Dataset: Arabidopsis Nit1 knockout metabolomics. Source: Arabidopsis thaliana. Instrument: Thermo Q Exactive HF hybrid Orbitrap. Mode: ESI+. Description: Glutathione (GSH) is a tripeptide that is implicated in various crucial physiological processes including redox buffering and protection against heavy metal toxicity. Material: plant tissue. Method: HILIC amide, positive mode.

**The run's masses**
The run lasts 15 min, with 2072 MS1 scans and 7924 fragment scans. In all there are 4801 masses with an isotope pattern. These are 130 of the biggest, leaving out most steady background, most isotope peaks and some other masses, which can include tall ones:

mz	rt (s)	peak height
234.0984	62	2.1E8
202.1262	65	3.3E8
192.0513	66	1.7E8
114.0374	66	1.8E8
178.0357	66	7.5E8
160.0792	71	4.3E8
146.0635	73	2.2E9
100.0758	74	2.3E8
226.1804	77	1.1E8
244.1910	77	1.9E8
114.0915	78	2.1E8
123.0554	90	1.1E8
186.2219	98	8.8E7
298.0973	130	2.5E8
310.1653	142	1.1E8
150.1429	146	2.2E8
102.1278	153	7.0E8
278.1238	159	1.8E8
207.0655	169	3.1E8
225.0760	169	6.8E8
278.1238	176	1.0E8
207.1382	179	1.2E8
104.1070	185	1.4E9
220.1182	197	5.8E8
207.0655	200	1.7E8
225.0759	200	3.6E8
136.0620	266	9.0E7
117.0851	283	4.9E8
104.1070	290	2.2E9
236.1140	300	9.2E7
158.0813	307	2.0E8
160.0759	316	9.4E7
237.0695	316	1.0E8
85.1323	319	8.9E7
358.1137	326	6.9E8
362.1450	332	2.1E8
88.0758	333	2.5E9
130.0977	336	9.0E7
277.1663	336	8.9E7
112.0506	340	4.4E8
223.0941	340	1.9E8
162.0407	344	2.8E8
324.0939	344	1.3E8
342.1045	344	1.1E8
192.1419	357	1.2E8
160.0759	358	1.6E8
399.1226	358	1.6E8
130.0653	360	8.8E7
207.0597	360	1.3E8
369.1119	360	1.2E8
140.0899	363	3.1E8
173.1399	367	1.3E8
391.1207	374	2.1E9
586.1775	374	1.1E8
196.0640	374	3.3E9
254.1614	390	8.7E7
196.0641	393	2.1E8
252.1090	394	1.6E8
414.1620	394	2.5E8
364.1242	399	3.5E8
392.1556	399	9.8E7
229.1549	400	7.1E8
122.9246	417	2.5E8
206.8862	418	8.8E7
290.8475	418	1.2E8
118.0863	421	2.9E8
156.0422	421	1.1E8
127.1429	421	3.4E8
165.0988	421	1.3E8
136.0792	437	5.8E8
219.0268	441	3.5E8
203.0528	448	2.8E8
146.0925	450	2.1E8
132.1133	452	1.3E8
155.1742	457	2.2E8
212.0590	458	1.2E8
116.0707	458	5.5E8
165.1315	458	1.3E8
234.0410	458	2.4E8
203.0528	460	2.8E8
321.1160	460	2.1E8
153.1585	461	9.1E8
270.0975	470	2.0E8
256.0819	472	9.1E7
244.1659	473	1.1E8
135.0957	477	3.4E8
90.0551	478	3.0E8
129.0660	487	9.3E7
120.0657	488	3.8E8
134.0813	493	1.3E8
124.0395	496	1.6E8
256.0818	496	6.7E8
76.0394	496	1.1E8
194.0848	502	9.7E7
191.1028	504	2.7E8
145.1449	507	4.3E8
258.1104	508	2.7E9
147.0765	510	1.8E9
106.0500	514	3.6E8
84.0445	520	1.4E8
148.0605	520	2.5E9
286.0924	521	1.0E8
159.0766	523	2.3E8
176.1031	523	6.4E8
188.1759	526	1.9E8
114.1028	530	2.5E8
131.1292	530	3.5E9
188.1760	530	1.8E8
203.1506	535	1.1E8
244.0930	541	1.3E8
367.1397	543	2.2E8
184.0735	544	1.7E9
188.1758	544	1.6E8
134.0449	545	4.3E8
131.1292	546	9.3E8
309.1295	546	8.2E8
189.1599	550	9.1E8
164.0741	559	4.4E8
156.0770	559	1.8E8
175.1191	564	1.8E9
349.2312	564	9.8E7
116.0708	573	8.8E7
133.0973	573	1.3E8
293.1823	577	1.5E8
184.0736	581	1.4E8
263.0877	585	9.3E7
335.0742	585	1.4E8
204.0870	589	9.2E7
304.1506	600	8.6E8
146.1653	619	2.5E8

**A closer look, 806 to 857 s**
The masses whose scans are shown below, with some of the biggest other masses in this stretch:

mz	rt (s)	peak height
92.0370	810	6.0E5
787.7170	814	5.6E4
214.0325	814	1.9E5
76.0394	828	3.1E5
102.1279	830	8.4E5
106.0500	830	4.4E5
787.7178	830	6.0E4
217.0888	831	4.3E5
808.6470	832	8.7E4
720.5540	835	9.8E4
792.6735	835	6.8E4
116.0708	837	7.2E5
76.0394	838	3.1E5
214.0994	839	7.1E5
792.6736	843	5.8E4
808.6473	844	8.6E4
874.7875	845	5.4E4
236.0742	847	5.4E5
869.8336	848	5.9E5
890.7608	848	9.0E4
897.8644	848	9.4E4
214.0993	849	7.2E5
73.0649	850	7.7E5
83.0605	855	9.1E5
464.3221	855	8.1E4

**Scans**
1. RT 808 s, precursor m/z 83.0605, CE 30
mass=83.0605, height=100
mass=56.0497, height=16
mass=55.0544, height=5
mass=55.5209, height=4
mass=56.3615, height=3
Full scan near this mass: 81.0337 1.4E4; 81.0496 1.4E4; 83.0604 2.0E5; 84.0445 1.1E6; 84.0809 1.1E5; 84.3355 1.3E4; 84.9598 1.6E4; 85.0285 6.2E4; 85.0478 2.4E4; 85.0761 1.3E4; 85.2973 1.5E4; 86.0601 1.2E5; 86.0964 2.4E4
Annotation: Neutral losses: HCN to 56.0497. C4H7N2+; most likely C4H6N2 as [M+H]+. No structure assigned. This scan alone may not settle the call.
Candidates for C4H6N2 [M+H]+, with the chance of each:
  Fomepizole, Cc1cn[nH]c1 0.31
  1-Methylimidazole, Cn1ccnc1 0.05
  4-methylimidazole, Cc1cnc[nH]1 0.04
  other 0.60

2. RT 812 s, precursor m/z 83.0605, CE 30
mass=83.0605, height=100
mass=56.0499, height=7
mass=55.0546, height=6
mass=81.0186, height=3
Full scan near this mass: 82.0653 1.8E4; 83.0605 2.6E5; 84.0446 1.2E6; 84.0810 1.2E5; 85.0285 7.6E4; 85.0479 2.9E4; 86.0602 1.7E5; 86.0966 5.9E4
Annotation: Neutral losses: HCN to 56.0499. C4H7N2+; most likely C4H6N2 as [M+H]+. No structure assigned.

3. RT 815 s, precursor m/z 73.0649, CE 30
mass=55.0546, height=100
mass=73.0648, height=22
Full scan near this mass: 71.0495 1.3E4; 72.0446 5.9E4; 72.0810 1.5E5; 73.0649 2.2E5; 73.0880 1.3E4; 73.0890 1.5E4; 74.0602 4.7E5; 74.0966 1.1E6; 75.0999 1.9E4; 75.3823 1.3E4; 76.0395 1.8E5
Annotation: Neutral losses: H2O to 55.0546. The ion is C4H9O+.
Candidates for C4H8O [M+H]+, with the chance of each:
  2-methylpropanal, CC(C)C=O 0.14
  Butanone, CCC(C)=O 0.08
  Butanal, CCCC=O 0.04
  other 0.74

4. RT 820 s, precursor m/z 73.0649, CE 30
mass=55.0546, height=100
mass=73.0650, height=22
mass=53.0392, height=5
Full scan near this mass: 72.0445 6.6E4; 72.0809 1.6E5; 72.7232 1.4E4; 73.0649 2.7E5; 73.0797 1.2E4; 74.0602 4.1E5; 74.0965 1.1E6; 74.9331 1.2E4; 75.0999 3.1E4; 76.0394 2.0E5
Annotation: Neutral losses: H2O to 55.0546. The ion is C4H9O+.
Candidates for C4H8O [M+H]+, with the chance of each:
  2-methylpropanal, CC(C)C=O 0.14
  Butanone, CCC(C)=O 0.08
  Butanal, CCCC=O 0.04
  other 0.74

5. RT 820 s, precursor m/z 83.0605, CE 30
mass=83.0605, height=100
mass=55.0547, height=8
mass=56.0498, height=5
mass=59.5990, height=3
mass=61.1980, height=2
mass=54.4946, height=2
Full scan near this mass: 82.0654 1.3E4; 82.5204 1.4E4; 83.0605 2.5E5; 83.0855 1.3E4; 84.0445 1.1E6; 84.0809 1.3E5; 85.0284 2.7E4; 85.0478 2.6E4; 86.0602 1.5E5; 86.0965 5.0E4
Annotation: Neutral losses: HCN to 56.0498. C4H7N2+; most likely C4H6N2 as [M+H]+. No structure assigned.

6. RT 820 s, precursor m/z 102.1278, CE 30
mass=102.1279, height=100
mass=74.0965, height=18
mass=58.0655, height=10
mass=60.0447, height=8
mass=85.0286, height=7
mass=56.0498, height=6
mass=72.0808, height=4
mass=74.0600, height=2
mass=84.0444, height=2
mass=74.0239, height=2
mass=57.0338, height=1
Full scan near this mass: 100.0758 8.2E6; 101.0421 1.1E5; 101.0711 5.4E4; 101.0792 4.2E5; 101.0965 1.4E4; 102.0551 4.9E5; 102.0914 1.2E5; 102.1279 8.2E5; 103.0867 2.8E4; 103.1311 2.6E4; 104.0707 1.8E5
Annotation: Neutral losses: C2H4 to 74.0965. Tentatively Triethylamine, CCN(CC)CC (C6H15N, [M+H]+). Likely class: Organonitrogen compounds.
Candidates for C6H15N [M+H]+, with the chance of each:
  Triethylamine, CCN(CC)CC 0.70
  hexylamine, CCCCCCN 0.05
  other 0.25

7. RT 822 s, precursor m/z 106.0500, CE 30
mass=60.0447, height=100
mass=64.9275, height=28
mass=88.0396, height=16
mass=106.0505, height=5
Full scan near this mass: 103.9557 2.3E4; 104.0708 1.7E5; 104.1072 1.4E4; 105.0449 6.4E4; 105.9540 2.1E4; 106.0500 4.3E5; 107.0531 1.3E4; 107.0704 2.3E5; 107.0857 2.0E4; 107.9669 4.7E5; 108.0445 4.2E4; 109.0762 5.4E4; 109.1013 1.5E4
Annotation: Neutral losses: H2O to 88.0396, CH2O2 to 60.0447. Fragment formulas: 88.0396 C3H6NO2+, 60.0447 C2H6NO+. Tentatively SERINE, NC(CO)C(=O)O (C3H7NO3, [M+H]+). Likely class: Carboxylic acids and derivatives.
Candidates for C3H7NO3 [M+H]+, with the chance of each:
  SERINE, NC(CO)C(=O)O 0.62
  other 0.38

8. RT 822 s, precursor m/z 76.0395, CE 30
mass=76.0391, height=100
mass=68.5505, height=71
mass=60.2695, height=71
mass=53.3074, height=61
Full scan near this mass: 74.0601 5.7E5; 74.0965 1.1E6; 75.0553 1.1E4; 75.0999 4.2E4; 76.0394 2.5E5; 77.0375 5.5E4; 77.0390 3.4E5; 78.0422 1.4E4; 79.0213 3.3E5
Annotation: Best ion formula, uncertain: C2H6NO2+. This scan alone may not settle the call. Some main peaks are unassigned, so the spectrum may be mixed.

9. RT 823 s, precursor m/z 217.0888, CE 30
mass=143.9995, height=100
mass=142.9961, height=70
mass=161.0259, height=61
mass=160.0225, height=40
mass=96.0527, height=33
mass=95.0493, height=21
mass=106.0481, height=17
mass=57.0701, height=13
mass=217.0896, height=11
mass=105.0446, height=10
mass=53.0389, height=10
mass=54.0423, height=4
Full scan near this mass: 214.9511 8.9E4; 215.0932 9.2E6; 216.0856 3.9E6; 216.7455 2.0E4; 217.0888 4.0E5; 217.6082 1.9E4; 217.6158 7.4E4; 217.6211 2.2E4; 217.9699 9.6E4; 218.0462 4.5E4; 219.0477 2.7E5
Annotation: Probably not a sample metabolite as such: magnesium adduct ion, MgC4H16N3O4Na+.

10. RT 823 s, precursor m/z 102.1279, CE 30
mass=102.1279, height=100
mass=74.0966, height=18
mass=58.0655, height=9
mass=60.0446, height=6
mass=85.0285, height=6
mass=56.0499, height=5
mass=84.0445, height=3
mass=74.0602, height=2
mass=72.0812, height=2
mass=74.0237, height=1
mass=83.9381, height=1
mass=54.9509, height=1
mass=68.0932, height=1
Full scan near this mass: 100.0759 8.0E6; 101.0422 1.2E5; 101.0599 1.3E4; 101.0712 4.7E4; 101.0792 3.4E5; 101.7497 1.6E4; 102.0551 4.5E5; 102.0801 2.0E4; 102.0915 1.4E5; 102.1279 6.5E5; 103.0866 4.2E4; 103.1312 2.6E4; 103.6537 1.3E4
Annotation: Neutral losses: C2H4 to 74.0966. Assigned product ions: 74.0966 C4H12N+, 72.0812 C4H10N+, 58.0655 C3H8N+. Tentatively Triethylamine, CCN(CC)CC (C6H15N, [M+H]+). Likely class: Organonitrogen compounds.
Candidates for C6H15N [M+H]+, with the chance of each:
  Triethylamine, CCN(CC)CC 0.69
  hexylamine, CCCCCCN 0.05
  other 0.26

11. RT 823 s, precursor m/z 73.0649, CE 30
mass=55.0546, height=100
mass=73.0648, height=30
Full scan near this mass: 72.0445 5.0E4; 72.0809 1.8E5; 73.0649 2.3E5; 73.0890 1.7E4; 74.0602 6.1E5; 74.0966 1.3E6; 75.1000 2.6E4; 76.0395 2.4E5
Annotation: Neutral losses: H2O to 55.0546. The ion is C4H9O+.
Candidates for C4H8O [M+H]+, with the chance of each:
  2-methylpropanal, CC(C)C=O 0.14
  Butanone, CCC(C)=O 0.08
  Butanal, CCCC=O 0.04
  other 0.74

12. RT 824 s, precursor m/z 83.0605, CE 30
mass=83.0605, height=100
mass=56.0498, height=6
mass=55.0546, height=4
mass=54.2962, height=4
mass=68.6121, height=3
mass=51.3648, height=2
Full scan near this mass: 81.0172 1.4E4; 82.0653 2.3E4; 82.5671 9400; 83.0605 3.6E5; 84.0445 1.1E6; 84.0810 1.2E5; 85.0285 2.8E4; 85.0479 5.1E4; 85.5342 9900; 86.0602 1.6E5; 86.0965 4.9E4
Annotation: Neutral losses: HCN to 56.0498. C4H7N2+; most likely C4H6N2 as [M+H]+. No structure assigned.

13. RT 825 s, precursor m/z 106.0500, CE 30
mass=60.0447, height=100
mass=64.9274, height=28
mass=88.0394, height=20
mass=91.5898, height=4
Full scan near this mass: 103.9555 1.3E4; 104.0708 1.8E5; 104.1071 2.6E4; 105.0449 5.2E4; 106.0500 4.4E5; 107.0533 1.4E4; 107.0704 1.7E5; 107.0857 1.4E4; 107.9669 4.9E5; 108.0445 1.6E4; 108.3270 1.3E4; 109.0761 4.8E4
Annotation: Neutral losses: H2O to 88.0394, CH2O2 to 60.0447. Assigned product ions: 88.0394 C3H6NO2+, 60.0447 C2H6NO+. Tentatively SERINE, NC(CO)C(=O)O (C3H7NO3, [M+H]+). Likely class: Carboxylic acids and derivatives.
Candidates for C3H7NO3 [M+H]+, with the chance of each:
  SERINE, NC(CO)C(=O)O 0.62
  other 0.38

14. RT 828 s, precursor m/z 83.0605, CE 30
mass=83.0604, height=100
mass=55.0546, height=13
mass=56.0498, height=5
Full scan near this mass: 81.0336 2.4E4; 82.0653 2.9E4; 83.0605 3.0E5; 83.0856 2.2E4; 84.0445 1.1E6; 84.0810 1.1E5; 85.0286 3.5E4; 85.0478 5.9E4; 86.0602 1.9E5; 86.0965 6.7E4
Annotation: Neutral losses: HCN to 56.0498. C4H7N2+; most likely C4H6N2 as [M+H]+. No structure assigned.

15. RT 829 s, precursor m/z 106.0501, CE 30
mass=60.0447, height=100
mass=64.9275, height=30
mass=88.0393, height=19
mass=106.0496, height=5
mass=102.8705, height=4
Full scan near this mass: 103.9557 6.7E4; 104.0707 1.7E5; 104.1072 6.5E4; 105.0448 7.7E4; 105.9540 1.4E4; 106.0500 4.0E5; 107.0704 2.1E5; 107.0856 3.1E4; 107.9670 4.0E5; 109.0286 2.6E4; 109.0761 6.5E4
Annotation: Neutral losses: H2O to 88.0393, CH2O2 to 60.0447. Assigned ions: 88.0393 C3H6NO2+, 60.0447 C2H6NO+. Tentatively SERINE, NC(CO)C(=O)O (C3H7NO3, [M+H]+). Likely class: Carboxylic acids and derivatives.
Candidates for C3H7NO3 [M+H]+, with the chance of each:
  SERINE, NC(CO)C(=O)O 0.62
  other 0.38

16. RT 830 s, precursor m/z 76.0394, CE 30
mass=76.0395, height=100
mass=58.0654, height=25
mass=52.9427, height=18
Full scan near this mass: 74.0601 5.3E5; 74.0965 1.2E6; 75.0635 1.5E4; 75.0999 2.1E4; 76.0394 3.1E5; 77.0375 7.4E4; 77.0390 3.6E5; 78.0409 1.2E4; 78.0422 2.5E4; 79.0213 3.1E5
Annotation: The ion is C2H6NO2+. This scan alone may not settle the call.

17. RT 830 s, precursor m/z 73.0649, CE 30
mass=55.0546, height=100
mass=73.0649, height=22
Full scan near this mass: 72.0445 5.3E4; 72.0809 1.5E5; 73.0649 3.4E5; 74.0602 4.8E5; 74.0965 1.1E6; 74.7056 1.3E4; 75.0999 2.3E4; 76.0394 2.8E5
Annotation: Neutral losses: H2O to 55.0546. The ion is C4H9O+.
Candidates for C4H8O [M+H]+, with the chance of each:
  Butanone, CCC(C)=O 0.15
  2-methylpropanal, CC(C)C=O 0.14
  Butanal, CCCC=O 0.04
  other 0.67

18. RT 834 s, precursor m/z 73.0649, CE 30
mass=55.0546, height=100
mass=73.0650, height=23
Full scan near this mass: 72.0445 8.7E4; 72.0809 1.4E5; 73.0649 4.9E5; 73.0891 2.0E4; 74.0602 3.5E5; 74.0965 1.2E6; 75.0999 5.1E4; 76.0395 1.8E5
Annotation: Neutral losses: H2O to 55.0546. C4H9O+; most likely C4H8O as [M+H]+. No structure assigned.
Candidates for C4H8O [M+H]+, with the chance of each:
  Butanal, CCCC=O 0.18
  2-methylpropanal, CC(C)C=O 0.09
  Butanone, CCC(C)=O 0.07
  Cyclobutanol, OC1CCC1 0.05
  Tetrahydrofuran, C1CCOC1 0.03
  other 0.58

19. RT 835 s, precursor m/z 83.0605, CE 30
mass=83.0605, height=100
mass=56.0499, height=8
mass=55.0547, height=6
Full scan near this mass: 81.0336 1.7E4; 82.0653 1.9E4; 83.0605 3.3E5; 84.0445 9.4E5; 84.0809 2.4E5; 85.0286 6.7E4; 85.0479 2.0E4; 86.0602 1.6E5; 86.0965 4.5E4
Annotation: Neutral losses: HCN to 56.0499. C4H7N2+; most likely C4H6N2 as [M+H]+. No structure assigned.
Candidates for C4H6N2 [M+H]+, with the chance of each:
  Fomepizole, Cc1cn[nH]c1 0.21
  4-methylimidazole, Cc1cnc[nH]1 0.05
  N-methylpyrazole, Cn1cccn1 0.04
  5-methyl-1H-pyrazole, Cc1ccn[nH]1 0.03
  1-Methylimidazole, Cn1ccnc1 0.03
  other 0.64

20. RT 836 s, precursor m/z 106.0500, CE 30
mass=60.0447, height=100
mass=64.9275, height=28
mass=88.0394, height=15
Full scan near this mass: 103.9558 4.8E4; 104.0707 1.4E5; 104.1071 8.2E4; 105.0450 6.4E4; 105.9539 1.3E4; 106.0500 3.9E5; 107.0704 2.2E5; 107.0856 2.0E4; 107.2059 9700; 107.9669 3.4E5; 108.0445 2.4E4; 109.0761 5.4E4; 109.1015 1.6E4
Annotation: Neutral losses: H2O to 88.0394, CH2O2 to 60.0447. Fragment formulas: 88.0394 C3H6NO2+, 60.0447 C2H6NO+. Tentatively SERINE, NC(CO)C(=O)O (C3H7NO3, [M+H]+). Likely class: Carboxylic acids and derivatives.
Candidates for C3H7NO3 [M+H]+, with the chance of each:
  SERINE, NC(CO)C(=O)O 0.62
  other 0.38

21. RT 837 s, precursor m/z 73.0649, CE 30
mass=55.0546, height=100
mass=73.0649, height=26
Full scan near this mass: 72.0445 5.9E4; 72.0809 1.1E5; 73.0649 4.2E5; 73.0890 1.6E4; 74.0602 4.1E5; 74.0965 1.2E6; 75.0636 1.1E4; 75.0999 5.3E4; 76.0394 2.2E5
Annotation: Neutral losses: H2O to 55.0546. C4H9O+; most likely C4H8O as [M+H]+. No structure assigned. Likely class: Organooxygen compounds.
Candidates for C4H8O [M+H]+, with the chance of each:
  Butanone, CCC(C)=O 0.47
  2-methylpropanal, CC(C)C=O 0.11
  other 0.42

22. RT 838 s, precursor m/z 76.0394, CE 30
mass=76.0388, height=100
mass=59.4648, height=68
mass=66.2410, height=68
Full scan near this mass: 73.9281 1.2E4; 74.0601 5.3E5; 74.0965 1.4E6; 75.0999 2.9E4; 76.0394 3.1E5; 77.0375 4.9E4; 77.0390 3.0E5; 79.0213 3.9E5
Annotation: The ion is C2H6NO2+. This scan alone may not settle the call. Some main peaks are unassigned, so the spectrum may be mixed.

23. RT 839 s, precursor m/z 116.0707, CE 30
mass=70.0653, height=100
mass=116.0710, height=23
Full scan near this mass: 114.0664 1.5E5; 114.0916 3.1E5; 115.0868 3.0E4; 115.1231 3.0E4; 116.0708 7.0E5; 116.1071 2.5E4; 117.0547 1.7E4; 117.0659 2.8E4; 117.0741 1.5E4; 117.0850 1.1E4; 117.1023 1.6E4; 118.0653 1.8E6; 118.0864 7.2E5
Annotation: Neutral losses: CH2O2 to 70.0653. The ion is C5H10NO2+. Likely class: Carboxylic acids and derivatives. This scan alone may not settle the call.
Candidates for C5H9NO2 [M+H]+, with the chance of each:
  Proline, O=C(O)C1CCCN1 0.13
  other 0.87

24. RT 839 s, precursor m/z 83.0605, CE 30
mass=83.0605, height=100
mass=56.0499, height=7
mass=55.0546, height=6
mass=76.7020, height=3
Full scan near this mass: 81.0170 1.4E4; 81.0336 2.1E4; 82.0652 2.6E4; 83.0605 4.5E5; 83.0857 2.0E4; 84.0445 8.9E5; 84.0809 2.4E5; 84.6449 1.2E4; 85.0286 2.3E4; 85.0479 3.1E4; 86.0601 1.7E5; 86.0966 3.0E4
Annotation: Neutral losses: HCN to 56.0499. C4H7N2+; most likely C4H6N2 as [M+H]+. No structure assigned.

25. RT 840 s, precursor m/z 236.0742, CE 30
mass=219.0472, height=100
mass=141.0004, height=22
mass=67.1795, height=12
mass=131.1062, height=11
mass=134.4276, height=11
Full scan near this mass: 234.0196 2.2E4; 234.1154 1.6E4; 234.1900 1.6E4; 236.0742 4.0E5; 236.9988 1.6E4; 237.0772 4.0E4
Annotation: Neutral losses: NH3 to 219.0472. Assigned product ions: 219.0472 C12H11O2S+, 141.0004 C6H5O2S+. The ion is C12H14NO2S+.

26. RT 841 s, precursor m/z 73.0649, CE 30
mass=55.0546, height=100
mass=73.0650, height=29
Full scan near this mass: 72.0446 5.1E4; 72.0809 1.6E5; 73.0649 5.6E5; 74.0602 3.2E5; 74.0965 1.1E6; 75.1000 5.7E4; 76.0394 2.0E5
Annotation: Neutral losses: H2O to 55.0546. The ion is C4H9O+.
Candidates for C4H8O [M+H]+, with the chance of each:
  2-methylpropanal, CC(C)C=O 0.14
  Butanone, CCC(C)=O 0.08
  Butanal, CCCC=O 0.04
  other 0.74

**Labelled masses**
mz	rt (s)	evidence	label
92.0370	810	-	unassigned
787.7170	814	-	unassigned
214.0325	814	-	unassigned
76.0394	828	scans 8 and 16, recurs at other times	tentatively C2H6NO2+ (the spectrum may be mixed) (perhaps background, or a peak's tail)
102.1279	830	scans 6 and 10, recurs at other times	tentatively Triethylamine, C6H15N [M+H]+, usually a lab contaminant (perhaps background, or a peak's tail)
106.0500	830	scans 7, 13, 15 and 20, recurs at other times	tentatively SERINE, C3H7NO3 [M+H]+ (perhaps background, or a peak's tail)
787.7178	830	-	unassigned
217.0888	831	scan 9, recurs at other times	probably a magnesium adduct ion (perhaps background, or a peak's tail)
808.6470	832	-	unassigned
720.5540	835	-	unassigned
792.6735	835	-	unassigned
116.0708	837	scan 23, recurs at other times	probably C5H10NO2+ (perhaps background, or a peak's tail)
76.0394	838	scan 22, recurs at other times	probably C2H6NO2+ (the spectrum may be mixed) (perhaps background, or a peak's tail)
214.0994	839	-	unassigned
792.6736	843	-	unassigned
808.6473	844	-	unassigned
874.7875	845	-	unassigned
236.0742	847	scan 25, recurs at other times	C12H14NO2S+ (perhaps background, or a peak's tail)
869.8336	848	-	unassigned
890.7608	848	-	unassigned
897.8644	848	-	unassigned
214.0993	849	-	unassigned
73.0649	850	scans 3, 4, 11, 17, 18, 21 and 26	probably C4H8O [M+H]+
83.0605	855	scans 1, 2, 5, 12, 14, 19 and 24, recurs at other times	probably C4H6N2 [M+H]+ (perhaps background, or a peak's tail)
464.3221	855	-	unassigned